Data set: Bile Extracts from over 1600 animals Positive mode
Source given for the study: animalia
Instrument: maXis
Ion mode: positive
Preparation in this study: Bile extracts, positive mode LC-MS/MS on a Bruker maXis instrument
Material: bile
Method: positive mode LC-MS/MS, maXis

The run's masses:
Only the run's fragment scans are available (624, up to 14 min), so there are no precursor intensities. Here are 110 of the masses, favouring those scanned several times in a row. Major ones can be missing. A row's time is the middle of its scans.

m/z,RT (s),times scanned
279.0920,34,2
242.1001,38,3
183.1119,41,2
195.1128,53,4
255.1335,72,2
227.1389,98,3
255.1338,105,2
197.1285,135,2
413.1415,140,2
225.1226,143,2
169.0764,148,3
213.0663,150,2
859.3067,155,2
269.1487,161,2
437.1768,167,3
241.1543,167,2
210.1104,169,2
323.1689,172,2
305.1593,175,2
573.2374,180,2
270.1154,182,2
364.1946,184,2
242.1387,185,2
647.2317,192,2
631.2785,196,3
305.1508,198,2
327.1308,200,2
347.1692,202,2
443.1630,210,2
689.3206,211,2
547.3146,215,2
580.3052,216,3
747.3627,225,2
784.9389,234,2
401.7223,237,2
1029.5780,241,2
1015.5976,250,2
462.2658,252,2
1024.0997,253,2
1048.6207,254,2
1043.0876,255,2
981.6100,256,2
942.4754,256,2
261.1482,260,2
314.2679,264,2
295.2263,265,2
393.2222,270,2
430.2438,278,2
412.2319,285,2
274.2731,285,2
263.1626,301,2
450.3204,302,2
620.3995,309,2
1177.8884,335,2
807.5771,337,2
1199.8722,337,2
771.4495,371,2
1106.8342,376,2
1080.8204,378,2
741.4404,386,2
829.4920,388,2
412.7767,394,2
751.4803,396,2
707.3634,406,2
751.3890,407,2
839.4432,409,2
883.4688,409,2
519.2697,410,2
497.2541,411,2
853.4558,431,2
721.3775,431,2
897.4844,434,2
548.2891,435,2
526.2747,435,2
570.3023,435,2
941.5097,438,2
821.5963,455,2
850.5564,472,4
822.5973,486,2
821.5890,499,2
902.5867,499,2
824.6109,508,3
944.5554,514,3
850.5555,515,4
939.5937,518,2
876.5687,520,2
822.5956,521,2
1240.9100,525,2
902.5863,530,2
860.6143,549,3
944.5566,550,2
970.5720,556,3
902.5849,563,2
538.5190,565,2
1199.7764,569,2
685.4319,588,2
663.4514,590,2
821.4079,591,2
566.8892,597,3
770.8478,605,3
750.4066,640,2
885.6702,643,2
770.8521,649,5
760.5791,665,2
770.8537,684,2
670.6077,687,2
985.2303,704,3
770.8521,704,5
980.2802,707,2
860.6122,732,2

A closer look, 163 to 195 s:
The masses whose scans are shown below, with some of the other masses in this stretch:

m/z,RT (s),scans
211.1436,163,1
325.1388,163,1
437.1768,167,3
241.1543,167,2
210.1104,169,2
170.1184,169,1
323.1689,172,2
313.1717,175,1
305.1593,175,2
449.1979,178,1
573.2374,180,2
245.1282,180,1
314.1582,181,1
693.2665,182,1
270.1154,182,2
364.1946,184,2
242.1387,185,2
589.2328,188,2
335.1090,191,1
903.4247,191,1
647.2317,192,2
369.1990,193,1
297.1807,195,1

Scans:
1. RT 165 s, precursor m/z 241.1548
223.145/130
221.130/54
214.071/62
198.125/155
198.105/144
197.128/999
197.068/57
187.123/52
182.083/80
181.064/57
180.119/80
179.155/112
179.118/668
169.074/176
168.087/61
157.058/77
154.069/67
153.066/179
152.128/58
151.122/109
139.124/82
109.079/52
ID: Ion formula probably C12H21N2O3+. Estimated probability 0.54.
Fragment ions:
  m/z 139.124 C8H15N2+
  m/z 151.122 C9H15N2+ (loss of C3H6O3)
  m/z 153.066 C7H9N2O2+ (loss of C5H12O)
  m/z 179.118 C10H15N2O+ (loss of C2H6O2)
  m/z 179.155 C11H19N2+ (loss of CH2O3)
  m/z 182.083 C9H12NO3+ (loss of C3H9N)
  m/z 187.123 C12H15N2+ (loss of 3 H2O)
  m/z 197.128 C10H17N2O2+ (loss of C2H4O)
  m/z 223.145 C12H19N2O2+ (loss of H2O)

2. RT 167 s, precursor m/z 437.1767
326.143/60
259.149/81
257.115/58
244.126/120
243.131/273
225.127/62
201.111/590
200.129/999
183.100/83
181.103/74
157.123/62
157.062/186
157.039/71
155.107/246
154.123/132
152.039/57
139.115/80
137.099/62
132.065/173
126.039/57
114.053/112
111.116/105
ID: Small ions: 157.123 C9H17O2+, 132.065 C5H10NO3+, 111.116 C8H15+.

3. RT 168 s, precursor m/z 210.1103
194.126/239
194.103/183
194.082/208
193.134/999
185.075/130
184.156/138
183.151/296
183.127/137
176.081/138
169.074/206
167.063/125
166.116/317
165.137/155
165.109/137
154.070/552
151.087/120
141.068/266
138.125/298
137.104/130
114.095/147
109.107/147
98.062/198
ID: Ion formula probably C11H16NO3+. A better scan would help confirm this. Much of the strong signal is not assigned to this ion.

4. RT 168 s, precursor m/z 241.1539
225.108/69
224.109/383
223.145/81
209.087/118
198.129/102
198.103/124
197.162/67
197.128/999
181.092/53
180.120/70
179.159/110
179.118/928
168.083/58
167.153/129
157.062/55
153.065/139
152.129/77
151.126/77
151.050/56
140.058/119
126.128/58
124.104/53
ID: Likely formula C12H20N2O3 ([M+H]+, ion C12H21N2O3+). A better scan would help confirm this. Estimated probability 0.71.
Fragment ions:
  m/z 126.128 C8H16N+
  m/z 153.065 C7H9N2O2+ (loss of C5H12O)
  m/z 157.062 C6H9N2O3+ (loss of C6H12)
  m/z 167.153 C10H19N2+ (loss of C2H2O3)
  m/z 179.118 C10H15N2O+ (loss of C2H6O2)
  m/z 197.128 C10H17N2O2+ (loss of C2H4O)
  m/z 223.145 C12H19N2O2+ (loss of H2O)

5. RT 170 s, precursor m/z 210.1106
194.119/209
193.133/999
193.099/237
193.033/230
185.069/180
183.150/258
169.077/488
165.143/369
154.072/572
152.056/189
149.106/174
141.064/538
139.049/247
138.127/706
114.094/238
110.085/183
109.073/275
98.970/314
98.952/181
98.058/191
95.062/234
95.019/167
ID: Ion formula probably C11H16NO3+. A better scan would help confirm this. Much of the strong signal is not assigned to this ion.

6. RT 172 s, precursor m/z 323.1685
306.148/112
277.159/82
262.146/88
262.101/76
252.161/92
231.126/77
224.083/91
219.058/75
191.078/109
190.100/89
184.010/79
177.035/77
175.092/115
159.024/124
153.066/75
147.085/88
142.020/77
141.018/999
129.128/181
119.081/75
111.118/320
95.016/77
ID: Ion formula probably C14H27O8+. Estimated probability 0.52.
Fragment ions:
  m/z 129.128 C8H17O+
  m/z 141.018 C6H5O4+

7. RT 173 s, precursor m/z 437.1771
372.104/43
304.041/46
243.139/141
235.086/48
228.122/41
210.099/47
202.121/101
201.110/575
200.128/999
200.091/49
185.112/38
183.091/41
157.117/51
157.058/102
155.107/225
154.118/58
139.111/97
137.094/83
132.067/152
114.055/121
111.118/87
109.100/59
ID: Small ions: 114.055 C5H8NO2+, 111.118 C8H15+.

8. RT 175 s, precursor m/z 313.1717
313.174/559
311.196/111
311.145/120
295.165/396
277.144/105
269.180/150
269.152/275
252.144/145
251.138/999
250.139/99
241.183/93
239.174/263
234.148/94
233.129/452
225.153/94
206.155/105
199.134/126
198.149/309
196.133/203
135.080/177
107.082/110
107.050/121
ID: Mass differences fit C2H2O3 to 239.174. Small ions: 107.050 C7H7O+.

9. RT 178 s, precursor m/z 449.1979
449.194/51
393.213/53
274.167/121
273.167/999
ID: Likely formula C18H34O11 ([M+Na]+, ion C18H34NaO11+). Estimated probability 0.78.
Fragment ions:
  m/z 273.167 C12H26NaO5+
  m/z 449.194 C18H34NaO11+ (precursor)

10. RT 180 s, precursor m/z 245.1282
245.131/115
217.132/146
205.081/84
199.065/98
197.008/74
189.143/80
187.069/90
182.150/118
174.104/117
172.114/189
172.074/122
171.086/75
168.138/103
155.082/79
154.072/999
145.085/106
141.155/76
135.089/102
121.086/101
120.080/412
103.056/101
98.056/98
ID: Likely formula C14H16N2O2 ([M+H]+, ion C14H17N2O2+). Much of the strong signal is not assigned to this ion.

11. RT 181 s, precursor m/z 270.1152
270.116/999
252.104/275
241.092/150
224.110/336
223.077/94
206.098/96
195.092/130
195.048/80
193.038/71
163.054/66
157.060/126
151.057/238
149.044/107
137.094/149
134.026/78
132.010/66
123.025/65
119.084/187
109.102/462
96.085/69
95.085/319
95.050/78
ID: Ion formula probably C13H20NO3S+. Estimated probability 0.56.
Fragment ions:
  m/z 95.050 C6H7O+
  m/z 95.085 C7H11+
  m/z 109.102 C8H13+
  m/z 119.084 C9H11+
  m/z 123.025 C7H7S+
  m/z 132.010 C4H6NO2S+
  m/z 134.026 C4H8NO2S+
  m/z 151.057 C9H11S+
  m/z 195.048 C10H11O2S+ (loss of C3H9NO)
  m/z 206.098 C12H16NS+ (loss of CH2O2 + H2O)
  m/z 223.077 C12H15O2S+ (loss of CH5NO)
  m/z 224.110 C12H18NOS+ (loss of CH2O2)
  m/z 252.104 C13H18NO2S+ (loss of H2O)
  m/z 270.116 C13H20NO3S+ (precursor)

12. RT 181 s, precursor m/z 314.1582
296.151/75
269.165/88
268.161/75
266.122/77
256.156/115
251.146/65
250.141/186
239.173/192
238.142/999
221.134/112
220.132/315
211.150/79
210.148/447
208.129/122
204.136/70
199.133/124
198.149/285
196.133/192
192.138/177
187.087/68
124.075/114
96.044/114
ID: Likely formula C15H23NO6 ([M+H]+, ion C15H24NO6+). Estimated probability 0.71.
Chance of each structure for C15H23NO6 [M+H]+:
  CC(C)C(C)(CC(C)(C#N)CCC(=O)O)C(=O)OCC(=O)O 23%
  other 77%
Fragment ions:
  m/z 96.044 C5H6NO+
  m/z 124.075 C7H10NO+
  m/z 192.138 C12H18NO+
  m/z 196.133 C11H18NO2+
  m/z 198.149 C11H20NO2+
  m/z 199.133 C11H19O3+
  m/z 210.148 C12H20NO2+
  m/z 220.132 C13H18NO2+ (loss of C2H6O4)
  m/z 238.142 C13H20NO3+ (loss of C2H4O3)
  m/z 256.156 C13H22NO4+ (loss of C2H2O2)
  m/z 296.151 C15H22NO5+ (loss of H2O)

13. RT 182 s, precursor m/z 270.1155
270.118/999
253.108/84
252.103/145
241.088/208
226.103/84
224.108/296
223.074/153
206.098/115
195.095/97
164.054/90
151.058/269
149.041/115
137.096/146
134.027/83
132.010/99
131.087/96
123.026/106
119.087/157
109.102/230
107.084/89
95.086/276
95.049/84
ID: Ion formula probably C13H20NO3S+. Estimated probability 0.60.
Fragment ions:
  m/z 95.049 C6H7O+
  m/z 95.086 C7H11+
  m/z 107.084 C8H11+
  m/z 109.102 C8H13+
  m/z 119.087 C6H15S+
  m/z 123.026 C7H7S+
  m/z 131.087 C10H11+
  m/z 132.010 C4H6NO2S+
  m/z 134.027 C4H8NO2S+
  m/z 137.096 C9H13O+
  m/z 149.041 C9H9S+
  m/z 151.058 C9H11S+
  m/z 164.054 C9H10NS+
  m/z 224.108 C12H18NOS+ (loss of CH2O2)
  m/z 241.088 C12H17O3S+ (loss of CH3N)
  m/z 252.103 C13H18NO2S+ (loss of H2O)
  m/z 270.118 C13H20NO3S+ (precursor)

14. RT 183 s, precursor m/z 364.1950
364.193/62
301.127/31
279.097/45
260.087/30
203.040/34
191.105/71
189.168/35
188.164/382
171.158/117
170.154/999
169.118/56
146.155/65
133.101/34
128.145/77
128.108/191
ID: Likely formula C16H29NO8 ([M+H]+, ion C16H30NO8+). Estimated probability 0.86.
Fragment ions:
  m/z 128.108 C7H14NO+
  m/z 128.145 C8H18N+
  m/z 146.155 C8H20NO+
  m/z 170.154 C10H20NO+
  m/z 188.164 C10H22NO2+
  m/z 364.193 C16H30NO8+ (precursor)

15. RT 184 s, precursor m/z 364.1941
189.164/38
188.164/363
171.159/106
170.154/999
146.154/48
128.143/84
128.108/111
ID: Likely formula C16H29NO8 ([M+H]+, ion C16H30NO8+). Estimated probability 0.90.
Fragment ions:
  m/z 128.108 C7H14NO+
  m/z 128.143 C8H18N+
  m/z 146.154 C8H20NO+
  m/z 170.154 C10H20NO+
  m/z 188.164 C10H22NO2+

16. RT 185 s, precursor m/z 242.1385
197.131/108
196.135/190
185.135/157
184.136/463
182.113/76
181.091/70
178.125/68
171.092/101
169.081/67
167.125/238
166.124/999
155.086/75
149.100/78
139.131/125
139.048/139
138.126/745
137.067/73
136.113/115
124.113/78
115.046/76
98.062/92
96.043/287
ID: Likely formula C12H19NO4 ([M+H]+, ion C12H20NO4+).

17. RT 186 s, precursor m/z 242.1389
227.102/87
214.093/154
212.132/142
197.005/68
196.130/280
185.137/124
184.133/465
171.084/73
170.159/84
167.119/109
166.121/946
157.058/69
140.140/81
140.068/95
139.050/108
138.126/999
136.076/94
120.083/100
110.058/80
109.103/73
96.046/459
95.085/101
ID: Likely formula C12H19NO4 ([M+H]+, ion C12H20NO4+).

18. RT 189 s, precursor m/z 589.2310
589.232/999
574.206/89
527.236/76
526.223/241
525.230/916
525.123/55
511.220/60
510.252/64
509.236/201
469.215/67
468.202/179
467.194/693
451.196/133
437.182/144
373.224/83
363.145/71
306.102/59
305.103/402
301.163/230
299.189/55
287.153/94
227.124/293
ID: Formula candidates: C28H37N4O8S+, score 0.10.

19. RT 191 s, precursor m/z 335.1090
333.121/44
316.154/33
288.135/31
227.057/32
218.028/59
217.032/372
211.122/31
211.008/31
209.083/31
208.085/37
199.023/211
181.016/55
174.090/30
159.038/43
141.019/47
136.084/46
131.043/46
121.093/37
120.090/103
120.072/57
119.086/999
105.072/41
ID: Ion formula probably C15H20NaO7+. Estimated probability 0.52.
Fragment ions:
  m/z 119.086 C9H11+
  m/z 141.019 C6H5O4+

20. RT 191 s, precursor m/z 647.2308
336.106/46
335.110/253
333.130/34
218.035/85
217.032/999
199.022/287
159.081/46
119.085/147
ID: Ion formula probably C30H40NaO14+. Estimated probability 0.70.
Chance of each structure for C15H20O7 [2M+Na]+:
  CC(C)(OC1OC(C(=O)O)C(O)C(O)C1O)c1ccccc1 21%
  Cc1ccc(C(C)OC2OC(C(=O)O)C(O)C(O)C2O)cc1 (in silico) 3%
  other 76%
Fragment ions:
  m/z 119.085 C9H11+
  m/z 159.081 C11H11O+
  m/z 199.022 C6H8NaO6+
  m/z 217.032 C6H10NaO7+

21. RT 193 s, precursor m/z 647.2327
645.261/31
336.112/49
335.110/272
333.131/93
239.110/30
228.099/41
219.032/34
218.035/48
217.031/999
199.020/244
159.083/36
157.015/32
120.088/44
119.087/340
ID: Ion formula probably C30H40NaO14+. Estimated probability 0.70.
Chance of each structure for C15H20O7 [2M+Na]+:
  CC(C)(OC1OC(C(=O)O)C(O)C(O)C1O)c1ccccc1 21%
  Cc1ccc(C(C)OC2OC(C(=O)O)C(O)C(O)C2O)cc1 (in silico) 3%
  other 76%
Fragment ions:
  m/z 119.087 C9H11+
  m/z 217.031 C6H10NaO7+

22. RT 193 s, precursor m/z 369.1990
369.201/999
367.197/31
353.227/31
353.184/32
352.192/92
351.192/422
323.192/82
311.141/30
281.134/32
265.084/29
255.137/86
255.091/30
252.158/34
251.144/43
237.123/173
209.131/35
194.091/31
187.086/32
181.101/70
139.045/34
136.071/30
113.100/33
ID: Mass differences fit CH2O2 to 323.192. Formula candidates: C16H30N2NaO6+, score 0.18.

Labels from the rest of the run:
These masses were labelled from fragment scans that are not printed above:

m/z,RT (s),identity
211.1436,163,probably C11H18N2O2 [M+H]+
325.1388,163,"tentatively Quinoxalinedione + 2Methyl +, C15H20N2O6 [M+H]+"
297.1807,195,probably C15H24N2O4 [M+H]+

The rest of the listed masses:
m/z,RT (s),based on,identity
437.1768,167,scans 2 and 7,unknown
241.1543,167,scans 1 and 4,probably C12H20N2O3 [M+H]+
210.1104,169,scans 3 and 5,tentatively C11H16NO3+ (the spectrum may be mixed)
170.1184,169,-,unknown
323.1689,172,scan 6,tentatively C14H27O8+
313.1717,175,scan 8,unknown
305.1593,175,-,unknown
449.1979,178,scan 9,probably C18H34O11 [M+Na]+
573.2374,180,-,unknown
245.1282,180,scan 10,probably C14H16N2O2 [M+H]+ (the spectrum may be mixed)
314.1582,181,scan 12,probably C15H23NO6 [M+H]+
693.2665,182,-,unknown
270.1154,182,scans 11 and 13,tentatively C13H20NO3S+
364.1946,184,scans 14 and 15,probably C16H29NO8 [M+H]+
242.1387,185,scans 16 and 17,probably C12H19NO4 [M+H]+
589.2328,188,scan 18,unknown
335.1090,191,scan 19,tentatively C15H20NaO7+
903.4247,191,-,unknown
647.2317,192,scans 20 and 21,tentatively C30H40NaO14+
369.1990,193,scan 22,unknown